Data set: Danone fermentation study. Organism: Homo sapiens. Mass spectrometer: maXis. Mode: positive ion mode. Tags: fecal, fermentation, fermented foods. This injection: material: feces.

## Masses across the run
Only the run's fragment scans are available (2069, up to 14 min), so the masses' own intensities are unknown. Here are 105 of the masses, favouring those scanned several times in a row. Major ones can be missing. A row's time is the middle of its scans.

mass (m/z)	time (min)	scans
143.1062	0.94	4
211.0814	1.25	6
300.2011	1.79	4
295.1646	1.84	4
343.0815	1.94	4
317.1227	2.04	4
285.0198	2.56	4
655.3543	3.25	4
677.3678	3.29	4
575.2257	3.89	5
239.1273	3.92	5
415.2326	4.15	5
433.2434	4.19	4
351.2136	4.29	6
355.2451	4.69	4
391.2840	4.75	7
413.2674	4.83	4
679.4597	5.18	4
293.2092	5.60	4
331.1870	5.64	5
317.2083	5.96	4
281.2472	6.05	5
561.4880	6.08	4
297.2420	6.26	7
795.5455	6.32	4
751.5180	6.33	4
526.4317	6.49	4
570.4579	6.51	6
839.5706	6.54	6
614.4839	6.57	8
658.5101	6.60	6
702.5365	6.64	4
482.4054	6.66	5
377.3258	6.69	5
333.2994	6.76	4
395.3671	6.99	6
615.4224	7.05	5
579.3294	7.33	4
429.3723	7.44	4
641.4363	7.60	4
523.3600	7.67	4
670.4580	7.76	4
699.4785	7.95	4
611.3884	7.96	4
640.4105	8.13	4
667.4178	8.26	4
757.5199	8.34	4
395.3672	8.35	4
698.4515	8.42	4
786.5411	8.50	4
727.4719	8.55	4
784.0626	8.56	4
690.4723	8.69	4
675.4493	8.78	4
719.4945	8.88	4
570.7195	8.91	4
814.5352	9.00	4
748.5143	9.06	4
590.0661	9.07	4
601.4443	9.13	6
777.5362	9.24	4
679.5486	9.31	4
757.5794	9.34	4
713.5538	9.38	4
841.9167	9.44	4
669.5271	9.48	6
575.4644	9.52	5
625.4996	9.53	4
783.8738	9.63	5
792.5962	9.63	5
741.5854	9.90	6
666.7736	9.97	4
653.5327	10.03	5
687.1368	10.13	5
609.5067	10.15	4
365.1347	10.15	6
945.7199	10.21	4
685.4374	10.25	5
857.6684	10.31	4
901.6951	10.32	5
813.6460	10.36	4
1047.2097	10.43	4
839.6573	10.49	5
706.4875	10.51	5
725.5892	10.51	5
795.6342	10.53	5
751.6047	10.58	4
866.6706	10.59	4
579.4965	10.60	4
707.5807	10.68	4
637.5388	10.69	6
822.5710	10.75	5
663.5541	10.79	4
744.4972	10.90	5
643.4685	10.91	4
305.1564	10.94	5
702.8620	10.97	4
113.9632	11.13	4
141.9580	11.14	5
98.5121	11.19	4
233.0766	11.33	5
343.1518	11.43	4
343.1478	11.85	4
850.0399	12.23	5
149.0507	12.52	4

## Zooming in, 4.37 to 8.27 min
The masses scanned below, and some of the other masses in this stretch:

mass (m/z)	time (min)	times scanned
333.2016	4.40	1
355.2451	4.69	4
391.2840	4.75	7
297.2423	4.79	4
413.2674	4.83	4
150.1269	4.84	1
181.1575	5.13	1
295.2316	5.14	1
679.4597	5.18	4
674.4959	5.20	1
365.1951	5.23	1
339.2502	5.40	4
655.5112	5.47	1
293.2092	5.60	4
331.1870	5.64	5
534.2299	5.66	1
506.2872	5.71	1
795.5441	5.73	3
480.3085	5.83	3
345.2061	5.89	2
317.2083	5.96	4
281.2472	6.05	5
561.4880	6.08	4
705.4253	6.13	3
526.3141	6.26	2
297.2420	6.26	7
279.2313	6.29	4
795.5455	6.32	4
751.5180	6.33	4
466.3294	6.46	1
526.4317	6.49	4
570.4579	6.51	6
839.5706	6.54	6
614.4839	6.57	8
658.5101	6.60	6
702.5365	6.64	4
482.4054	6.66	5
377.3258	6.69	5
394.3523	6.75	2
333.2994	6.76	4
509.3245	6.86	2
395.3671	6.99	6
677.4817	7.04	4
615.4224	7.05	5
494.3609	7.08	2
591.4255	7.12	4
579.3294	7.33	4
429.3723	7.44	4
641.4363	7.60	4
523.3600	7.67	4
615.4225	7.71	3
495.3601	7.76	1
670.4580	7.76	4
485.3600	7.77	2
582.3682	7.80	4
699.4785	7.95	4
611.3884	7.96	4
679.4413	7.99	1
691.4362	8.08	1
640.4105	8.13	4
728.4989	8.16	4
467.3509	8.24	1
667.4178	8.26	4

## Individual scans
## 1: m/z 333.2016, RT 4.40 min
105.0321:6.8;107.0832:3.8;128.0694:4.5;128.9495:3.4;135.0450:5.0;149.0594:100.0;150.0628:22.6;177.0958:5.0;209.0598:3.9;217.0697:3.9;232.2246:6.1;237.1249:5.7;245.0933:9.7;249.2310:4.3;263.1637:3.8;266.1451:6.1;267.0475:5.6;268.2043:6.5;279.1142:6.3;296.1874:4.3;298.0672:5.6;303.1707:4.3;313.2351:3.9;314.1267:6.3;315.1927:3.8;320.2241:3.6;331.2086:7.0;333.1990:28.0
Ion formula probably C18H30NaO4+. This ion alone may not settle the call.
Peaks:
  m/z 149.0594 C9H9O2+

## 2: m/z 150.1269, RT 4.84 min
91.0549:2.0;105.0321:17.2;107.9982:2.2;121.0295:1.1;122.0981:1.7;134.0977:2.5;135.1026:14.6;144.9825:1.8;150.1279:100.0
Ion formula probably C10H16N+. This scan alone may not settle the call.

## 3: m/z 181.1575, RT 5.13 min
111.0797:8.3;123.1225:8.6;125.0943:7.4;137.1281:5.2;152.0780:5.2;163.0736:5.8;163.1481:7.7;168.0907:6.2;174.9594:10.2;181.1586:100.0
Ion formula probably C12H21O+. This scan alone may not settle the call.

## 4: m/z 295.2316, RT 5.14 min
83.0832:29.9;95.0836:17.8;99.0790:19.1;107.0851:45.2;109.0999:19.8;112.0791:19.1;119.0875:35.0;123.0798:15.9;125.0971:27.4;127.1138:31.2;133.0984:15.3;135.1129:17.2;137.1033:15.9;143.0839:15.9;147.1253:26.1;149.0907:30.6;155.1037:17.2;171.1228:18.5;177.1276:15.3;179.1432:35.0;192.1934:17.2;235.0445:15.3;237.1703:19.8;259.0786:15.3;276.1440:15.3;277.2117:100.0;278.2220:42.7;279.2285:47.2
Not annotated.

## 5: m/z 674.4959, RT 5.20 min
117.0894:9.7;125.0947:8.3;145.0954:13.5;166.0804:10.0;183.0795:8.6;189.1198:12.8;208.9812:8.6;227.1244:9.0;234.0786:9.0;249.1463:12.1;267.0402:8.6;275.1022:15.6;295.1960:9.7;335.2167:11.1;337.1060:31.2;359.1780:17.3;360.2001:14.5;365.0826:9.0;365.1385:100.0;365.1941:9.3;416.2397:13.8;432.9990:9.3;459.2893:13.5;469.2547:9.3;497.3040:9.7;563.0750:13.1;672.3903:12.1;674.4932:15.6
No annotation.

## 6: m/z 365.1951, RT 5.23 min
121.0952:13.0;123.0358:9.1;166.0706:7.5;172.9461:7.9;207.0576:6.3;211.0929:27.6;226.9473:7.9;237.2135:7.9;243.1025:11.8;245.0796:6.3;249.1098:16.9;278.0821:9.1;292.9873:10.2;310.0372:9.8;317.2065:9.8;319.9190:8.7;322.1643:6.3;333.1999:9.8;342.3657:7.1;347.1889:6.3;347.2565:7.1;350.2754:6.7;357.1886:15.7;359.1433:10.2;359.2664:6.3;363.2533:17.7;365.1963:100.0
Ion formula probably C18H30NaO6+. This ion alone may not settle the call.

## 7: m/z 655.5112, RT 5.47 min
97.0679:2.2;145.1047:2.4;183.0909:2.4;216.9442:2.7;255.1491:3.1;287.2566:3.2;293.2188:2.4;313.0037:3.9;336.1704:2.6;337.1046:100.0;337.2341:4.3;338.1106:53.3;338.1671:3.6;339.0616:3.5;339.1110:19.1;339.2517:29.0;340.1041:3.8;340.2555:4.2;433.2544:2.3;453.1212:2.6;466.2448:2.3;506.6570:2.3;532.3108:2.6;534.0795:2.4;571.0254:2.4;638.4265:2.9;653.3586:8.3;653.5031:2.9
The ion is C36H72NaO8+.

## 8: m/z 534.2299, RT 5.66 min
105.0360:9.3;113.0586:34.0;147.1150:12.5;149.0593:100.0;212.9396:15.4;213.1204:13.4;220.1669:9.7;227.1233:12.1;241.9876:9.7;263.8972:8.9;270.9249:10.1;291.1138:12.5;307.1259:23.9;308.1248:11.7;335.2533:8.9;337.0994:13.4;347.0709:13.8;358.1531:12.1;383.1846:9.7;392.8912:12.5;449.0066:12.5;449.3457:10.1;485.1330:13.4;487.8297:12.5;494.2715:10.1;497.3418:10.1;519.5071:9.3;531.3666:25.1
Ion formula probably C27H36NO10+. This scan alone may not settle the call.

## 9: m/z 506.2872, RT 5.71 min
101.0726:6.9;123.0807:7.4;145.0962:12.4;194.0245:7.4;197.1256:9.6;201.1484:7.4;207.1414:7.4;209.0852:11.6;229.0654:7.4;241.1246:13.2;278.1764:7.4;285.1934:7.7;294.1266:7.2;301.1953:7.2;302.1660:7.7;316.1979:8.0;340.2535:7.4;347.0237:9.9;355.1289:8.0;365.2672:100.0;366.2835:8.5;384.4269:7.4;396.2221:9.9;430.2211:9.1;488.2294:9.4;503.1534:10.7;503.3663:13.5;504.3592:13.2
Ion formula probably C24H45NO8P+. This ion alone may not settle the call.
Peaks:
  m/z 123.0807 C8H11O+
  m/z 201.1484 C11H21O3+
  m/z 229.0654 C17H9O+
  m/z 365.2672 C22H37O4+

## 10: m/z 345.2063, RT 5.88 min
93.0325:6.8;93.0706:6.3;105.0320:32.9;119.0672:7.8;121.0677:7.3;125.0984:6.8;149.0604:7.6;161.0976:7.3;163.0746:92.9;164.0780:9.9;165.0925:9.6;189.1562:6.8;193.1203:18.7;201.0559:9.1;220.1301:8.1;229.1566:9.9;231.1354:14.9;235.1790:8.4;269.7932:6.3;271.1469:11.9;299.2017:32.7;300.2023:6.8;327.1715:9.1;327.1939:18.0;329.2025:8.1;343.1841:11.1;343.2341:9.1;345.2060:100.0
C21H29O4+; most likely C21H28O4 as [M+H]+. No structure assigned.
Peaks:
  m/z 93.0325 C6H5O+
  m/z 93.0706 C7H9+
  m/z 149.0604 C9H9O2+
  m/z 163.0746 C10H11O2+
  m/z 299.2017 C20H27O2+ (CH2O2 lost)
  m/z 327.1939 C21H27O3+ (H2O lost)
  m/z 345.2060 C21H29O4+ (precursor)
Chance of each structure for C21H28O4 [M+H]+:
  11-Nor-9-carboxy-.DELTA.9-THC, CCCCCc1cc(O)c2c(c1)OC(C)(C)C1CCC(C(=O)O)=CC21 (0.26)
  CCCCCc1cc(O)c2c(c1)OC(C)(C)C1CC=C(C(=O)O)CC21 (0.09)
  CCCC(C)c1cc(O)c2c(c1)OC(C)(C)C1CCC(C(=O)O)=CC21 (0.04)
  none of these (0.61)

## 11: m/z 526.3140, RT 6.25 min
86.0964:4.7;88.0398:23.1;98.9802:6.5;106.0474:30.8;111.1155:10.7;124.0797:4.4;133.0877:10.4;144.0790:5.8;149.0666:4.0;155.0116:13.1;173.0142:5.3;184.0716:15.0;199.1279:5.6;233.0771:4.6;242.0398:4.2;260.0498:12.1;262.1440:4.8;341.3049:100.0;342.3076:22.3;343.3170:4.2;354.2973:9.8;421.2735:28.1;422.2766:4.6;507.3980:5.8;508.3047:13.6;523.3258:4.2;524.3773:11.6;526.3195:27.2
A weak lead: LPS 18:0, C24H48NO9P, [M+H]+. This scan alone may not settle the call.
Peaks:
  m/z 86.0964 C5H12N+
  m/z 88.0398 C3H6NO2+
  m/z 133.0877 C9H11N+•
  m/z 233.0771 C6H18O7P+
  m/z 262.1440 C15H20NO3+
  m/z 341.3049 C21H41O3+
  m/z 508.3047 C24H47NO8P+ (H2O lost)
  m/z 526.3195 C24H49NO9P+ (precursor)

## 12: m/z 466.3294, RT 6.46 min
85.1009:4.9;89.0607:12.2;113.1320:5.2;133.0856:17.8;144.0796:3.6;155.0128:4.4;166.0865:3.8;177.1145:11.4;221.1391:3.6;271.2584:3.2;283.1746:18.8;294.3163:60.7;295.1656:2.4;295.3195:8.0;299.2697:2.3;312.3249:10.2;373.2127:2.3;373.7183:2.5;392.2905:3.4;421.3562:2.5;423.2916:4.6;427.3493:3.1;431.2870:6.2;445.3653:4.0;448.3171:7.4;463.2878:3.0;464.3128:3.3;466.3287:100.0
A weak lead: LPE O-18:1, C23H48NO6P, [M+H]+.
Peaks:
  m/z 85.1009 C6H13+
  m/z 113.1320 C8H17+
  m/z 166.0865 C9H12NO2+
  m/z 294.3163 C20H40N+
  m/z 312.3249 C20H42NO+
  m/z 392.2905 C20H43NO4P+ (C3H6O2 lost)
  m/z 448.3171 C23H47NO5P+ (H2O lost)
  m/z 466.3287 C23H49NO6P+ (precursor)

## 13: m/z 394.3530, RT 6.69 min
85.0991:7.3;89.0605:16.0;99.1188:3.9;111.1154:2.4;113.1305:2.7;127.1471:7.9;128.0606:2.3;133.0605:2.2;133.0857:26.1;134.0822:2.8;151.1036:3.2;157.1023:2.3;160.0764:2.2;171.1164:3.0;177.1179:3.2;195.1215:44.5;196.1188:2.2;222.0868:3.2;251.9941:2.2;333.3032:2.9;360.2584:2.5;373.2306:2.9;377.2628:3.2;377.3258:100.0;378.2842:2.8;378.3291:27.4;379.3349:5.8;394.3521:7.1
C21H48NO5+; most likely C21H44O5 as [M+NH4]+. No structure assigned. Class: Organooxygen compounds.
Peaks:
  m/z 127.1471 C9H19+
  m/z 195.1215 C8H19O5+
  m/z 377.3258 C21H45O5+ (NH3 lost)
  m/z 394.3521 C21H48NO5+ (precursor)
Chance of each structure for C21H44O5 [M+NH4]+:
  2-[2-[2-(2-tridecoxyethoxy)ethoxy]ethoxy]ethanol, CCCCCCCCCCCCCOCCOCCOCCOCCO (0.24)
  2-[2-[2-[2-(11-methyldodecoxy)ethoxy]ethoxy]ethoxy]ethanol, CC(C)CCCCCCCCCCOCCOCCOCCOCCO (0.03)
  none of these (0.73)

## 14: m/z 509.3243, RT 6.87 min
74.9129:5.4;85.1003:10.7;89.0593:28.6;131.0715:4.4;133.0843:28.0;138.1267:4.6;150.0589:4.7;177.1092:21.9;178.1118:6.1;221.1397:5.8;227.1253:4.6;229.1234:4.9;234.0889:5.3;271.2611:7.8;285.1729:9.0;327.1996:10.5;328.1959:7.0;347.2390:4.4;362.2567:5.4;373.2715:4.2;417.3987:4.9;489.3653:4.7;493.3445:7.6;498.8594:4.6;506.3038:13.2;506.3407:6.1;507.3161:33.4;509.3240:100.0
Low-mass fragments fit 138.1267 C9H16N+, 89.0593 C4H9O2+, 85.1003 C6H13+. Possible markers: 89.0593 (polyethylene glycol unit).

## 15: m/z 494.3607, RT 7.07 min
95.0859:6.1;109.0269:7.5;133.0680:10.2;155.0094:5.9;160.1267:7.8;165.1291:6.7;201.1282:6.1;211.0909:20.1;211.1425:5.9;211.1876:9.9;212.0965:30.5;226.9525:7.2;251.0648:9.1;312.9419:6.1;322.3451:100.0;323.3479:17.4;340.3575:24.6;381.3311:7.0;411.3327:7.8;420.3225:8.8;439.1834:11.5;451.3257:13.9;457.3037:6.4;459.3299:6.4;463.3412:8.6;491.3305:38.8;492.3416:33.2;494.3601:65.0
Ion formula probably C25H53NO6P+.
Peaks:
  m/z 95.0859 C7H11+
  m/z 155.0094 C3H8O5P+
  m/z 201.1282 C14H17O+
  m/z 322.3451 C22H44N+
  m/z 340.3575 C22H46NO+
  m/z 420.3225 C22H47NO4P+ (C3H6O2 lost)
  m/z 494.3601 C25H53NO6P+ (precursor)

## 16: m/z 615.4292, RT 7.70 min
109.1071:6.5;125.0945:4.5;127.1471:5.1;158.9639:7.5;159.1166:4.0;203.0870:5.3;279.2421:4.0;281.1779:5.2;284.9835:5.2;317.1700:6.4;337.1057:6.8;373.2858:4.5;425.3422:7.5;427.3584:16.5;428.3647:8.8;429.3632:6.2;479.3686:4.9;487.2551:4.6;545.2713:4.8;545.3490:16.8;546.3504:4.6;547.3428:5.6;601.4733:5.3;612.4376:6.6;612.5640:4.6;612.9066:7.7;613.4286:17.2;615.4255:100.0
Low-mass fragments fit 159.1166 C12H15+, 127.1471 C9H19+.

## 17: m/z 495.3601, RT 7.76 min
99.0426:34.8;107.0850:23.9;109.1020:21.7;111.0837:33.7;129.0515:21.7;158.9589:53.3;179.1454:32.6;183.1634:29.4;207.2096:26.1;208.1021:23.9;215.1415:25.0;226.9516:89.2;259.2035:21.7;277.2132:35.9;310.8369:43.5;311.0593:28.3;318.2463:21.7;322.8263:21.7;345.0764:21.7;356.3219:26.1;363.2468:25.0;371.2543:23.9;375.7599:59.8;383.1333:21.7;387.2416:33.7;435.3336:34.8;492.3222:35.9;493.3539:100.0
Low-mass fragments fit 109.1020 C8H13+, 107.0850 C8H11+.

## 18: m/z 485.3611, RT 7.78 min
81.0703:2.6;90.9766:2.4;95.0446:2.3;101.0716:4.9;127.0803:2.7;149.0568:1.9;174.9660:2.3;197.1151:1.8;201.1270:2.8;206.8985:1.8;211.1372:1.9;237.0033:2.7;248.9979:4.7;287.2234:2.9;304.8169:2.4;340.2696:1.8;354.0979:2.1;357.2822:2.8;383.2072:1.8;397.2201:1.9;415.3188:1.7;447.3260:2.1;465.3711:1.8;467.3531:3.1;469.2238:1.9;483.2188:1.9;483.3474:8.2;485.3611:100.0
Ion formula probably C29H50NaO4+. This ion alone may not settle the call.

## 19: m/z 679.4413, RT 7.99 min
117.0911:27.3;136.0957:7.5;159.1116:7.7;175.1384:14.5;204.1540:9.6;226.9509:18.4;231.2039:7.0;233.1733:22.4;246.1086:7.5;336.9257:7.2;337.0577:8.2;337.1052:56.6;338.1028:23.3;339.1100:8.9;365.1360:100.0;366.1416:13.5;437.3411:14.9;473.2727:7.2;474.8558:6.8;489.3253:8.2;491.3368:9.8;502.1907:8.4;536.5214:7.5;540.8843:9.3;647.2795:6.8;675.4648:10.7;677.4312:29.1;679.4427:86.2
Ion formula probably C36H64NaO10+.
Peaks:
  m/z 117.0911 C6H13O2+
  m/z 233.1733 C12H25O4+
  m/z 491.3368 C29H47O6+
  m/z 679.4427 C36H64NaO10+ (precursor)

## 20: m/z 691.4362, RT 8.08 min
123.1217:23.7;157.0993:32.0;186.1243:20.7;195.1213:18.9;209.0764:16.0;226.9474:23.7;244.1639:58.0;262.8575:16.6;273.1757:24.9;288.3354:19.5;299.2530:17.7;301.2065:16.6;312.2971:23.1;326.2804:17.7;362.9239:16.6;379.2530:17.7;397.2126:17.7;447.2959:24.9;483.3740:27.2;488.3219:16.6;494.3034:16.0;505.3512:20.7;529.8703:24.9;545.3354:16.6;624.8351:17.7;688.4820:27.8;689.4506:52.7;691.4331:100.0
Unknown.

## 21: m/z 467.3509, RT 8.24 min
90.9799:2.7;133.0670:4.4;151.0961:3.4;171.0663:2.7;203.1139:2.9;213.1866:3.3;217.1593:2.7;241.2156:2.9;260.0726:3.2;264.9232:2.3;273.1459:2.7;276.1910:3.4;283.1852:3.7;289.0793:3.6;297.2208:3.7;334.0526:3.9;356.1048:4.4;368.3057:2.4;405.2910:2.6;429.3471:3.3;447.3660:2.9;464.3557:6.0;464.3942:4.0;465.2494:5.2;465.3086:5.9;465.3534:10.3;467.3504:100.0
Ion formula probably C29H48NaO3+. This ion alone may not settle the call.

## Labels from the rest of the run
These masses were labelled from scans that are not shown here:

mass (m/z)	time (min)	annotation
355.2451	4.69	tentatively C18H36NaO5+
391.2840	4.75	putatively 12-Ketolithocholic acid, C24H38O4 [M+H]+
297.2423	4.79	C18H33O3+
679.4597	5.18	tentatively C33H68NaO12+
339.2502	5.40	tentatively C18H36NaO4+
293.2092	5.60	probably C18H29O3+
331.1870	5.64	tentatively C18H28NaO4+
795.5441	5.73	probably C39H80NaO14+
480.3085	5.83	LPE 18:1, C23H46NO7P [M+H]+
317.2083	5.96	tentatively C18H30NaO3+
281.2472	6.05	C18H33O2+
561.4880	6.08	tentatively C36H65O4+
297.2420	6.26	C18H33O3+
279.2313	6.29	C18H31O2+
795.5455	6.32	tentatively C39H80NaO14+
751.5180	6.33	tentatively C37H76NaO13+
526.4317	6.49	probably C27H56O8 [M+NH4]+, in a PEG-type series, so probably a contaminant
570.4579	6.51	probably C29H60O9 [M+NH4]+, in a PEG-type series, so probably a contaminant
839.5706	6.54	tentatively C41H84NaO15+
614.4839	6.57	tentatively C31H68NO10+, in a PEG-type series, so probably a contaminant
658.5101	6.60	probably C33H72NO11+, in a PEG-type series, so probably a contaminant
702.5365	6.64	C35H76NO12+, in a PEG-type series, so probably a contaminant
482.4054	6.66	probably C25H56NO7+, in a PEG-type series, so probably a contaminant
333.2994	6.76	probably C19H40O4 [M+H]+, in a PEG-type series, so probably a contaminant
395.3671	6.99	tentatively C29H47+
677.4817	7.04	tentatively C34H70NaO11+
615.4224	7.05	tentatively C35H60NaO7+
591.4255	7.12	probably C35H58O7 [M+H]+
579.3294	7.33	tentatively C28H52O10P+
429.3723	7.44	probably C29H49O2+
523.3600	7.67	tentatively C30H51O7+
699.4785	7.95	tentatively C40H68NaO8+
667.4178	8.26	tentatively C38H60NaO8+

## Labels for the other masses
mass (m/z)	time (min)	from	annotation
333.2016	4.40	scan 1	tentatively C18H30NaO4+
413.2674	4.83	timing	probably [M+Na]+ of the molecule that gives 391.2840 (putatively 12-Ketolithocholic acid)
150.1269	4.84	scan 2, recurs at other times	tentatively C10H16N+ (perhaps background, or a peak's tail)
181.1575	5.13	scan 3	tentatively C12H21O+
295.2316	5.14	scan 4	unknown
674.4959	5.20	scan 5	unknown
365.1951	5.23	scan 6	tentatively C18H30NaO6+
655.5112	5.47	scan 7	probably C36H72NaO8+
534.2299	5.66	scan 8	tentatively C27H36NO10+
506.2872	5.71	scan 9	tentatively C24H45NO8P+
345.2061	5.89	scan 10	probably C21H28O4 [M+H]+
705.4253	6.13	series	probably an ethoxylated polymer, one of a series with steps of C2H4O
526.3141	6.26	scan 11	tentatively LPS 18:0, C24H48NO9P [M+H]+
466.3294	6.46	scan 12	tentatively LPE O-18:1, C23H48NO6P [M+H]+
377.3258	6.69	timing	probably [M+H]+ of the molecule that gives 394.3523 (C21H44O5), in a PEG-type series, so probably a contaminant
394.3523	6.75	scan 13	probably C21H44O5 [M+NH4]+, in a PEG-type series, so probably a contaminant
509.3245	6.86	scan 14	unknown
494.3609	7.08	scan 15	tentatively C25H53NO6P+
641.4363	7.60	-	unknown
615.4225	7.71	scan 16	unknown
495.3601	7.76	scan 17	unknown
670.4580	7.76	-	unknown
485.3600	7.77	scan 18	tentatively C29H50NaO4+
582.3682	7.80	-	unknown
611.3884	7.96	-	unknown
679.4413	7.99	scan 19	tentatively C36H64NaO10+
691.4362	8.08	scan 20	unknown
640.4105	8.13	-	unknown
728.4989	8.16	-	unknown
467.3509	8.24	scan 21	tentatively C29H48NaO3+

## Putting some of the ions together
- At 4.75 min, 2 masses probably come from one molecule, putatively 12-Ketolithocholic acid (C24H38O4): 391.2840 [M+H]+ and 413.2674 [M+Na]+.
- At 6.75 min, 2 masses probably come from one molecule, C21H44O5, in a PEG-type series, so probably a contaminant: 394.3523 [M+NH4]+ and 377.3258 [M+H]+.